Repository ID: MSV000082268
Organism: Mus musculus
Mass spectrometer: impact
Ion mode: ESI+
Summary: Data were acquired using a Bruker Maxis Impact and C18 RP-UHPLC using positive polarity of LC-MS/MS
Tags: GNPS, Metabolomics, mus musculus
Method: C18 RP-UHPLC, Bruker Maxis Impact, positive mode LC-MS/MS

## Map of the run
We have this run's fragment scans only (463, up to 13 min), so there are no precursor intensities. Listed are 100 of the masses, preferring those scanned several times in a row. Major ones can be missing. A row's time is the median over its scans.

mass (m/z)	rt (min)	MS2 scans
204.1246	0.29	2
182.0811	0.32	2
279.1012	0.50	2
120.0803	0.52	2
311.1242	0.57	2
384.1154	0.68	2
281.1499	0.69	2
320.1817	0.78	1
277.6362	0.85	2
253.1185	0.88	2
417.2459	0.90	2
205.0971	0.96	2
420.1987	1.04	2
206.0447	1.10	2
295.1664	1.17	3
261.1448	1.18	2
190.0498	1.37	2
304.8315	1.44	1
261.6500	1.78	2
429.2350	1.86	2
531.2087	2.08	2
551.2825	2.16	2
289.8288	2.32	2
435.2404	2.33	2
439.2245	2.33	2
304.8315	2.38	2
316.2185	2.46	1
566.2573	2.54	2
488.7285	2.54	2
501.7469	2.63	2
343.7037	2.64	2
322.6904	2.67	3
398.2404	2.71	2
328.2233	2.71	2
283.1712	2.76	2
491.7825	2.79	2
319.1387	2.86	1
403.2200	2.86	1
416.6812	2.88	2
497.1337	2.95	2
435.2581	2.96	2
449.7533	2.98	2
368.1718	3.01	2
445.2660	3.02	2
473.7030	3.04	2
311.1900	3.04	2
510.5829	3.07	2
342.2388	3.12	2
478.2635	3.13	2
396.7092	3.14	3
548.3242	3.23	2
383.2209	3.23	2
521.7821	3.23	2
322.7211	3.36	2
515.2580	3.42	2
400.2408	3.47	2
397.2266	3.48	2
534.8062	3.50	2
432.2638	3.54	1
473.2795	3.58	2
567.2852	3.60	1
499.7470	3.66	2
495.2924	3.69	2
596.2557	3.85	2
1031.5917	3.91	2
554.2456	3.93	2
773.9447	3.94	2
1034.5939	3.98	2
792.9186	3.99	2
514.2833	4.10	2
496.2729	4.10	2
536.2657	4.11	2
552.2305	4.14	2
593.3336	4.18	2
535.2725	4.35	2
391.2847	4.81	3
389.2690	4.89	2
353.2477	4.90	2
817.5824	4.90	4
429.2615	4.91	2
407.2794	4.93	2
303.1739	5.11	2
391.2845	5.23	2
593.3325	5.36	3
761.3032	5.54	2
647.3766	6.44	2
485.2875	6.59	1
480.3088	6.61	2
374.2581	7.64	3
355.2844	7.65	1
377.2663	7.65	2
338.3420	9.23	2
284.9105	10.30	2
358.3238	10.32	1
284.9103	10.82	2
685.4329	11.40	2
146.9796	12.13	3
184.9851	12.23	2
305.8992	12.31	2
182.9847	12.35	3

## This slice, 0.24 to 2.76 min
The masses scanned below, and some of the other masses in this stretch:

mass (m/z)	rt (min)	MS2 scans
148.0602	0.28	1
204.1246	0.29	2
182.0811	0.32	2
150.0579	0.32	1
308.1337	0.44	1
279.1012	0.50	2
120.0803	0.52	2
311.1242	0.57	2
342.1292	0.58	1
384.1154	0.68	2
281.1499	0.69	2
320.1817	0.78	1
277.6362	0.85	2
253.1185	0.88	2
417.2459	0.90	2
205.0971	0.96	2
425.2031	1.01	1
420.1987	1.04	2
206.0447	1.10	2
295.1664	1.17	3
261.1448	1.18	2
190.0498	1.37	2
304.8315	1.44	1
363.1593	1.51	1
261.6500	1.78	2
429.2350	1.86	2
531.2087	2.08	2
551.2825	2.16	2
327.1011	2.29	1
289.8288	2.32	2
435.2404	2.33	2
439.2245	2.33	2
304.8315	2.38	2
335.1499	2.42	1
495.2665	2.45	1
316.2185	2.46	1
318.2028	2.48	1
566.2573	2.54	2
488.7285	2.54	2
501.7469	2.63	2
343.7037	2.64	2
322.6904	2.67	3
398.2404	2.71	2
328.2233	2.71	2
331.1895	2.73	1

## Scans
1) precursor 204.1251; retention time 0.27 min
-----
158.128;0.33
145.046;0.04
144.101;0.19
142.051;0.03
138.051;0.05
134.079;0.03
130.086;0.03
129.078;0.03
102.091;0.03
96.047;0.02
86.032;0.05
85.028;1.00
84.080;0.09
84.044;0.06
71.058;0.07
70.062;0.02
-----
Ion formula probably C9H18NO4+. Confidence 0.90.
Peak assignments:
- 84.044 = C4H6NO+
- 84.080 = C5H10N+
- 85.028 = C4H5O2+
- 144.101 = C7H14NO2+ loss of C2H4O2

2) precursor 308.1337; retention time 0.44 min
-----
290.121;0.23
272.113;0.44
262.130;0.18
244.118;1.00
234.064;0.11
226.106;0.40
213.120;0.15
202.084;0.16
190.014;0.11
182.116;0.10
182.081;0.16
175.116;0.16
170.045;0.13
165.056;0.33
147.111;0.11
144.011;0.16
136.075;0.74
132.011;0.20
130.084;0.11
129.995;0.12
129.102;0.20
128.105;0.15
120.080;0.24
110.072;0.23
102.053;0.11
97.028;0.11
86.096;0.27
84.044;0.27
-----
Ion formula probably C12H22NO8+. Confidence 0.90.
Peak assignments:
- 84.044 = C4H6NO+
- 86.096 = C5H12N+
- 97.028 = C5H5O2+
- 136.075 = C8H10NO+
- 165.056 = C12H7N+•
- 182.081 = C9H12NO3+
- 182.116 = C10H16NO2+
- 226.106 = C11H16NO4+
- 244.118 = C11H18NO5+ loss of CH2O2 + H2O
- 272.113 = C12H18NO6+ loss of 2 H2O

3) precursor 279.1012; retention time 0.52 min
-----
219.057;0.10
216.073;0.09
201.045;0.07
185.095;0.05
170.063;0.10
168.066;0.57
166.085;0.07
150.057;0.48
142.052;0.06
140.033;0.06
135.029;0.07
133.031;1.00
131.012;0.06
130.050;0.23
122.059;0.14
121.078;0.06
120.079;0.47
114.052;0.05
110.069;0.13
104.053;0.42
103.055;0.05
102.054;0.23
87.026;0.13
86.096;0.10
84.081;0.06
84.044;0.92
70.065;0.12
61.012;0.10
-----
[M+H]+ of C10H18N2O5S, probably gamma-Glutamylmethionine, CSCCC(NC(=O)CCC(N)C(=O)O)C(=O)O. Confidence 0.77. Likely class: Carboxylic acids and derivatives.
Ranked candidates for C10H18N2O5S [M+H]+:
- gamma-Glutamylmethionine, CSCCC(NC(=O)CCC(N)C(=O)O)C(=O)O 0.77
- something else 0.23
Peak assignments:
- 70.065 = C4H8N+
- 84.044 = C4H6NO+
- 84.081 = C5H10N+
- 86.096 = C5H12N+
- 87.026 = C4H7S+
- 102.054 = C4H8NO2+ (*CCC(N)C(=O)O)
- 104.053 = C4H10NS+
- 121.078 = C4H13N2S+
- 122.059 = C7H8NO+
- 130.050 = C5H8NO3+ (*C(=O)CCC(N)C(=O)O)
- 133.031 = C5H9O2S+ (*C(CCSC)C(=O)O)
- 135.029 = C4H7O5+
- 140.033 = C6H6NO3+
- 150.057 = C5H12NO2S+ (*NC(CCSC)C(=O)O)
- 166.085 = C9H12NO2+
- 168.066 = C8H10NO3+
- 170.063 = C8H12NOS+

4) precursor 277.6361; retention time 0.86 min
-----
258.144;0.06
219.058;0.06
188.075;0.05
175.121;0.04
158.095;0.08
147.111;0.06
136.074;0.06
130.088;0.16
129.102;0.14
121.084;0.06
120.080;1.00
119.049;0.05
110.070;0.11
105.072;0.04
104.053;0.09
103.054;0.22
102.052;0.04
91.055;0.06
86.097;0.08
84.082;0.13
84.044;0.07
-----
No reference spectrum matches. No formula scored well.

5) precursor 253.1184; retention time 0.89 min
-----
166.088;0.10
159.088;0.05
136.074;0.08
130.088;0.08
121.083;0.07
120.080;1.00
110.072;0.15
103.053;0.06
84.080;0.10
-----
[M+H]+ of C12H16N2O4; a weak lead is Ser-phe, NC(CO)C(=O)NC(Cc1ccccc1)C(=O)O or something close to it. Confidence 0.66. Likely class: Carboxylic acids and derivatives.
Peak assignments:
- 84.080 = C5H10N+

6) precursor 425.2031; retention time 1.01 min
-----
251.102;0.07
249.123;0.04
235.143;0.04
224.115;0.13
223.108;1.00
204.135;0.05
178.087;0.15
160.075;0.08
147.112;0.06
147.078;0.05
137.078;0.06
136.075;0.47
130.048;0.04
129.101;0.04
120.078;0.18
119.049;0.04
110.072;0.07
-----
Likely formula C19H28N4O7 ([M+H]+, ion C19H29N4O7+).

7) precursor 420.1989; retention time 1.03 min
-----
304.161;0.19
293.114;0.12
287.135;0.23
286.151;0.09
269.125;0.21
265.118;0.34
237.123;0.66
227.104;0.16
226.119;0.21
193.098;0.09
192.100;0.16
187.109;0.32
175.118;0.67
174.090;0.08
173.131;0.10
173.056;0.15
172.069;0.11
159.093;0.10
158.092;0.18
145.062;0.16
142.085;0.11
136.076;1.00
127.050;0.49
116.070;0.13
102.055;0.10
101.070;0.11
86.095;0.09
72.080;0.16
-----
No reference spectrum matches. No formula scored well. By mass alone: 136.076 C8H10NO+, 116.070 C5H10NO2+, 102.055 C4H8NO2+, 101.070 C4H9N2O+, 72.080 C4H10N+.

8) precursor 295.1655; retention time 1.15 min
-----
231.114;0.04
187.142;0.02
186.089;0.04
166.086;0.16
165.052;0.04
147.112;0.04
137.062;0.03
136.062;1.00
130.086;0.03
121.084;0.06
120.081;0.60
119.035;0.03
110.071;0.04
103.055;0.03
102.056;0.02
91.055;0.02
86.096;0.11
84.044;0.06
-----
[M+H]+ of C15H22N2O4; a weak lead is H-Leu-Tyr-OH, CC(C)CC(N)C(=O)NC(Cc1ccc(O)cc1)C(=O)O or something close to it. Confidence 0.53. Likely class: Carboxylic acids and derivatives. This scan alone may not settle the call.
Peak assignments:
- 84.044 = C4H6NO+
- 86.096 = C5H12N+
- 136.062 = C7H8N2O+•
- 166.086 = C9H12NO2+

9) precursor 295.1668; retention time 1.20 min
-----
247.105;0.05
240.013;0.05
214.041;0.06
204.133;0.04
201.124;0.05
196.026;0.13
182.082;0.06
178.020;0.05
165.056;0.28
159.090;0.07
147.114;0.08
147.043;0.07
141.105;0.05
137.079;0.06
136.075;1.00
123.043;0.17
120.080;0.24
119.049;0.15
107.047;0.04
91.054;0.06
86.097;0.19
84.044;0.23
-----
Likely H-Leu-Tyr-OH, CC(C)CC(N)C(=O)NC(Cc1ccc(O)cc1)C(=O)O or a close isomer (C15H22N2O4, [M+H]+). Confidence 0.75. Likely class: Carboxylic acids and derivatives. This scan alone may not settle the call.
Ranked candidates for C15H22N2O4 [M+H]+:
- H-Leu-Tyr-OH, CC(C)CC(N)C(=O)NC(Cc1ccc(O)cc1)C(=O)O 0.46
- Ile-Tyr, CCC(C)C(N)C(=O)NC(Cc1ccc(O)cc1)C(=O)O 0.07
- something else 0.47
Peak assignments:
- 84.044 = C4H6NO+
- 91.054 = C7H7+
- 119.049 = C8H7O+
- 123.043 = C7H7O2+
- 136.075 = C8H10NO+
- 147.043 = C9H7O2+
- 159.090 = C10H11N2+
- 201.124 = C9H17N2O3+ loss of C6H6O

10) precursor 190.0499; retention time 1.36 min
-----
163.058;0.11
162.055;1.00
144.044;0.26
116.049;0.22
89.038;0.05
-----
[M+H]+ of C10H7NO3, probably Kynurenic acid, O=C(O)c1cc(=O)c2ccccc2[nH]1. Confidence 0.80. Likely class: Quinolines and derivatives.
Ranked candidates for C10H7NO3 [M+H]+:
- Kynurenic acid, O=C(O)c1cc(=O)c2ccccc2[nH]1 0.80
- 8-hydroxy-2-quinolinecarboxylic acid, O=C(O)c1ccc2cccc(O)c2n1 0.05
- something else 0.15
Peak assignments:
- 89.038 = C7H5+
- 116.049 = C8H6N+ loss of C2H2O3
- 144.044 = C9H6NO+ loss of CH2O2
- 162.055 = C9H8NO2+ loss of CO

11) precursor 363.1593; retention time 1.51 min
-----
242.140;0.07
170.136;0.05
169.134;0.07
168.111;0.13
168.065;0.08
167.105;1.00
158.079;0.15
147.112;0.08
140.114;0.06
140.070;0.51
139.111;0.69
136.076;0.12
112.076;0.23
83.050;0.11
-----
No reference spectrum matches. No formula scored well. By mass alone: 168.065 C8H10NO3+, 147.112 C6H15N2O2+, 140.070 C7H10NO2+, 112.076 C6H10NO+.

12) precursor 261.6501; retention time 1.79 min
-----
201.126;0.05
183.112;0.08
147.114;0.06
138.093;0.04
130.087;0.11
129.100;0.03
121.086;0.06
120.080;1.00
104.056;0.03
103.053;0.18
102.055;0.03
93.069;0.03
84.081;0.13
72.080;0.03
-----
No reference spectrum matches. No formula scored well.

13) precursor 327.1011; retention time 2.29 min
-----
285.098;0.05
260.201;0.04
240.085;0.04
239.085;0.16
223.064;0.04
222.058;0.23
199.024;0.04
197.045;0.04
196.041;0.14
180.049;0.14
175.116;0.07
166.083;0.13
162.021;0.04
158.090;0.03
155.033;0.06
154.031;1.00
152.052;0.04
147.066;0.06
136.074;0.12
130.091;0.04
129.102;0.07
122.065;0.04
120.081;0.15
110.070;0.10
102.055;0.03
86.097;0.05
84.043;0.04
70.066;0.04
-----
Ion formula probably C14H19N2O5S+. Confidence 0.65.
Ranked candidates for C14H18N2O5S [M+H]+:
- Tacapenem, CC(O)C1C(=O)N2C(C(=O)O)=C(SC3CNC(=O)C3)C(C)C12 0.14
- COc1ccc(NC(C)=O)cc1SCC(NC(C)=O)C(=O)O (in silico) 0.11
- something else 0.75
Peak assignments:
- 70.066 = C4H8N+
- 86.097 = C5H12N+
- 154.031 = C7H8NOS+
- 196.041 = C9H10NO2S+
- 222.058 = C11H12NO2S+
- 239.085 = C11H15N2O2S+ loss of C3H4O3
- 240.085 = C11H14NO5+ loss of C3H5NS

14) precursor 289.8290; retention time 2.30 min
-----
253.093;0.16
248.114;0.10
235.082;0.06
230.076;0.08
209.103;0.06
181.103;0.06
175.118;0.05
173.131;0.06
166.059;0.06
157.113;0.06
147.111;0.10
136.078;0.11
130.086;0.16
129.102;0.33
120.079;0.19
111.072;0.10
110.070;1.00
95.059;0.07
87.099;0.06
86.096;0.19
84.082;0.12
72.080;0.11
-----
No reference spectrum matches. No formula scored well. By mass alone: 86.096 C5H12N+.

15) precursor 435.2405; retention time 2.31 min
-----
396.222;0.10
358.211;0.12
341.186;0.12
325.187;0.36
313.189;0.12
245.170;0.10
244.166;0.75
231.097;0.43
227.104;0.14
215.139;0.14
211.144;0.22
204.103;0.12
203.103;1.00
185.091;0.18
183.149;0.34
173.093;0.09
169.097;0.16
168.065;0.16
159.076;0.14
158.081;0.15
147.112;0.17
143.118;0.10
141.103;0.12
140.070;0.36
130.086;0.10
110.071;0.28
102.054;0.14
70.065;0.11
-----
Reads as magnesium adduct ion (MgC15H38N3O8Na+). Confidence 0.59.

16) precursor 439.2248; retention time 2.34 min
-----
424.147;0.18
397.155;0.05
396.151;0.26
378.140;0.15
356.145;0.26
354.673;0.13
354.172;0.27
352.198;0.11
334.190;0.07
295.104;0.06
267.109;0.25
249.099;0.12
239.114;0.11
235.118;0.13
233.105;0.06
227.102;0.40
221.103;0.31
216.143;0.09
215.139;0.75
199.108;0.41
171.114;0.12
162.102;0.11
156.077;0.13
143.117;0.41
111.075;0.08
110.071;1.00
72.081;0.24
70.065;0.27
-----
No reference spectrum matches. No formula scored well. By mass alone: 110.071 C5H8N3+, 72.081 C4H10N+, 70.065 C4H8N+.

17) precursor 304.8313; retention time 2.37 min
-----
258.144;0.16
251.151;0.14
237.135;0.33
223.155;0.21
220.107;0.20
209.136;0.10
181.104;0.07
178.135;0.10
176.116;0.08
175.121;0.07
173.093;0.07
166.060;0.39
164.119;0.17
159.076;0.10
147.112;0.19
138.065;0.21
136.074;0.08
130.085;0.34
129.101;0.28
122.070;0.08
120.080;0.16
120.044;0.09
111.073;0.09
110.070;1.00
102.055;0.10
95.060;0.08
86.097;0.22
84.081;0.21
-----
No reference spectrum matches. No formula scored well. By mass alone: 102.055 C4H8NO2+, 95.060 C5H7N2+, 86.097 C5H12N+, 84.081 C5H10N+.

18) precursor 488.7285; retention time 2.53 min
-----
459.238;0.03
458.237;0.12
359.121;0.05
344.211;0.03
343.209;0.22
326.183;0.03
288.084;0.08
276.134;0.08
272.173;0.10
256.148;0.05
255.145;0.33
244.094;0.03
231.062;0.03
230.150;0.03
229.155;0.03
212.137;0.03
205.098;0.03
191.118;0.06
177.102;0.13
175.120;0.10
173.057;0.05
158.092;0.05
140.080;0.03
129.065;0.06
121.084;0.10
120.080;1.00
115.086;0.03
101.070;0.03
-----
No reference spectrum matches. No formula scored well. By mass alone: 129.065 C5H9N2O2+.

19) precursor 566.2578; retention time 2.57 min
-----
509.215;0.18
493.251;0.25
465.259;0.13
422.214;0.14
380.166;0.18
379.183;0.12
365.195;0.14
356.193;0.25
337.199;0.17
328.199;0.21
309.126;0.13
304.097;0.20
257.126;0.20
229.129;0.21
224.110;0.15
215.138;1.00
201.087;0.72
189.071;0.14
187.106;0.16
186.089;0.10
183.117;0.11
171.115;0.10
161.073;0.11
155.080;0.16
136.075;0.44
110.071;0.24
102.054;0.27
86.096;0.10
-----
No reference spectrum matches. No formula scored well. By mass alone: 136.075 C8H10NO+, 102.054 C4H8NO2+, 86.096 C5H12N+.

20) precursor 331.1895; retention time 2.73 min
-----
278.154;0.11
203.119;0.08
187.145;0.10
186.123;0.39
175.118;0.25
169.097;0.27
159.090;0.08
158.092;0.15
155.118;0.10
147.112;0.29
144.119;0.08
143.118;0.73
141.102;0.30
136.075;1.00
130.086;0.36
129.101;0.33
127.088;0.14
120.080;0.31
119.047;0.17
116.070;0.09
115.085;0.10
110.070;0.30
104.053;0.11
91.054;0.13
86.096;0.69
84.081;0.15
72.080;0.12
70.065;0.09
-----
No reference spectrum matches. No formula scored well. By mass alone: 158.092 C6H12N3O2+, 155.118 C8H15N2O+, 147.112 C6H15N2O2+, 143.118 C7H15N2O+, 141.102 C7H13N2O+, 136.075 C8H10NO+, 130.086 C6H12NO2+, 116.070 C5H10NO2+, 115.085 C5H11N2O+, 110.070 C5H8N3+, 91.054 C7H7+, 86.096 C5H12N+, 84.081 C5H10N+, 72.080 C4H10N+, 70.065 C4H8N+.

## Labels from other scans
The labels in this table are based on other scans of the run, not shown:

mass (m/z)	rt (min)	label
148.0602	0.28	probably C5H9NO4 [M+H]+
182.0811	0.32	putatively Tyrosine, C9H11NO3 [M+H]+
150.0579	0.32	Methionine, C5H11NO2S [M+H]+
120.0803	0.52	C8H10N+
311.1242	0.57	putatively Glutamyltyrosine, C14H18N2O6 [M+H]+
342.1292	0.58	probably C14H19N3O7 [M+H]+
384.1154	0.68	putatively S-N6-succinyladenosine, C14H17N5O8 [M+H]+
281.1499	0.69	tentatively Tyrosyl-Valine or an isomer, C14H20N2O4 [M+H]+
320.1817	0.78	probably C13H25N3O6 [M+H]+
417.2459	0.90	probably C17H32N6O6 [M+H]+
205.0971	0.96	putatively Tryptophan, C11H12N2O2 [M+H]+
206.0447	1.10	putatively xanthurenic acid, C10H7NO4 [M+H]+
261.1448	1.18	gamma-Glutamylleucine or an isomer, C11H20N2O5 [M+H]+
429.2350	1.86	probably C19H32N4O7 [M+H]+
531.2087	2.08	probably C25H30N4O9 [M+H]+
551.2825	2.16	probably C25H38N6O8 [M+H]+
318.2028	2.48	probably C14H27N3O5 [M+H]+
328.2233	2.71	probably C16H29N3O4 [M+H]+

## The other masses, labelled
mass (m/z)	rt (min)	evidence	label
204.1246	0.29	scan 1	tentatively C9H18NO4+
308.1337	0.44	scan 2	tentatively C12H22NO8+
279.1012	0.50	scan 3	likely gamma-Glutamylmethionine, C10H18N2O5S [M+H]+
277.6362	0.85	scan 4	not assigned
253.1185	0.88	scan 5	tentatively Ser-phe or an isomer, C12H16N2O4 [M+H]+
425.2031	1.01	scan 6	probably C19H28N4O7 [M+H]+
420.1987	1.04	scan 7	not assigned
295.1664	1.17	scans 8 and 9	likely H-Leu-Tyr-OH or an isomer, C15H22N2O4 [M+H]+
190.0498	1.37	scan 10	likely Kynurenic acid, C10H7NO3 [M+H]+
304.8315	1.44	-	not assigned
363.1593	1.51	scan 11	not assigned
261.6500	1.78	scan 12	not assigned
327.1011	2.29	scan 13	tentatively C14H19N2O5S+
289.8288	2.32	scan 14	not assigned
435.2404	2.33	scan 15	probably a magnesium adduct ion
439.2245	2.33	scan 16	not assigned
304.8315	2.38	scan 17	not assigned
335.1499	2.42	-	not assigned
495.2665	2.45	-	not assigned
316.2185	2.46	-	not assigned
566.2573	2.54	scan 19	not assigned
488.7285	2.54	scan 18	not assigned
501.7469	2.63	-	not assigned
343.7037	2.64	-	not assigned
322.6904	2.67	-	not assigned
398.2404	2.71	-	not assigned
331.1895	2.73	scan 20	not assigned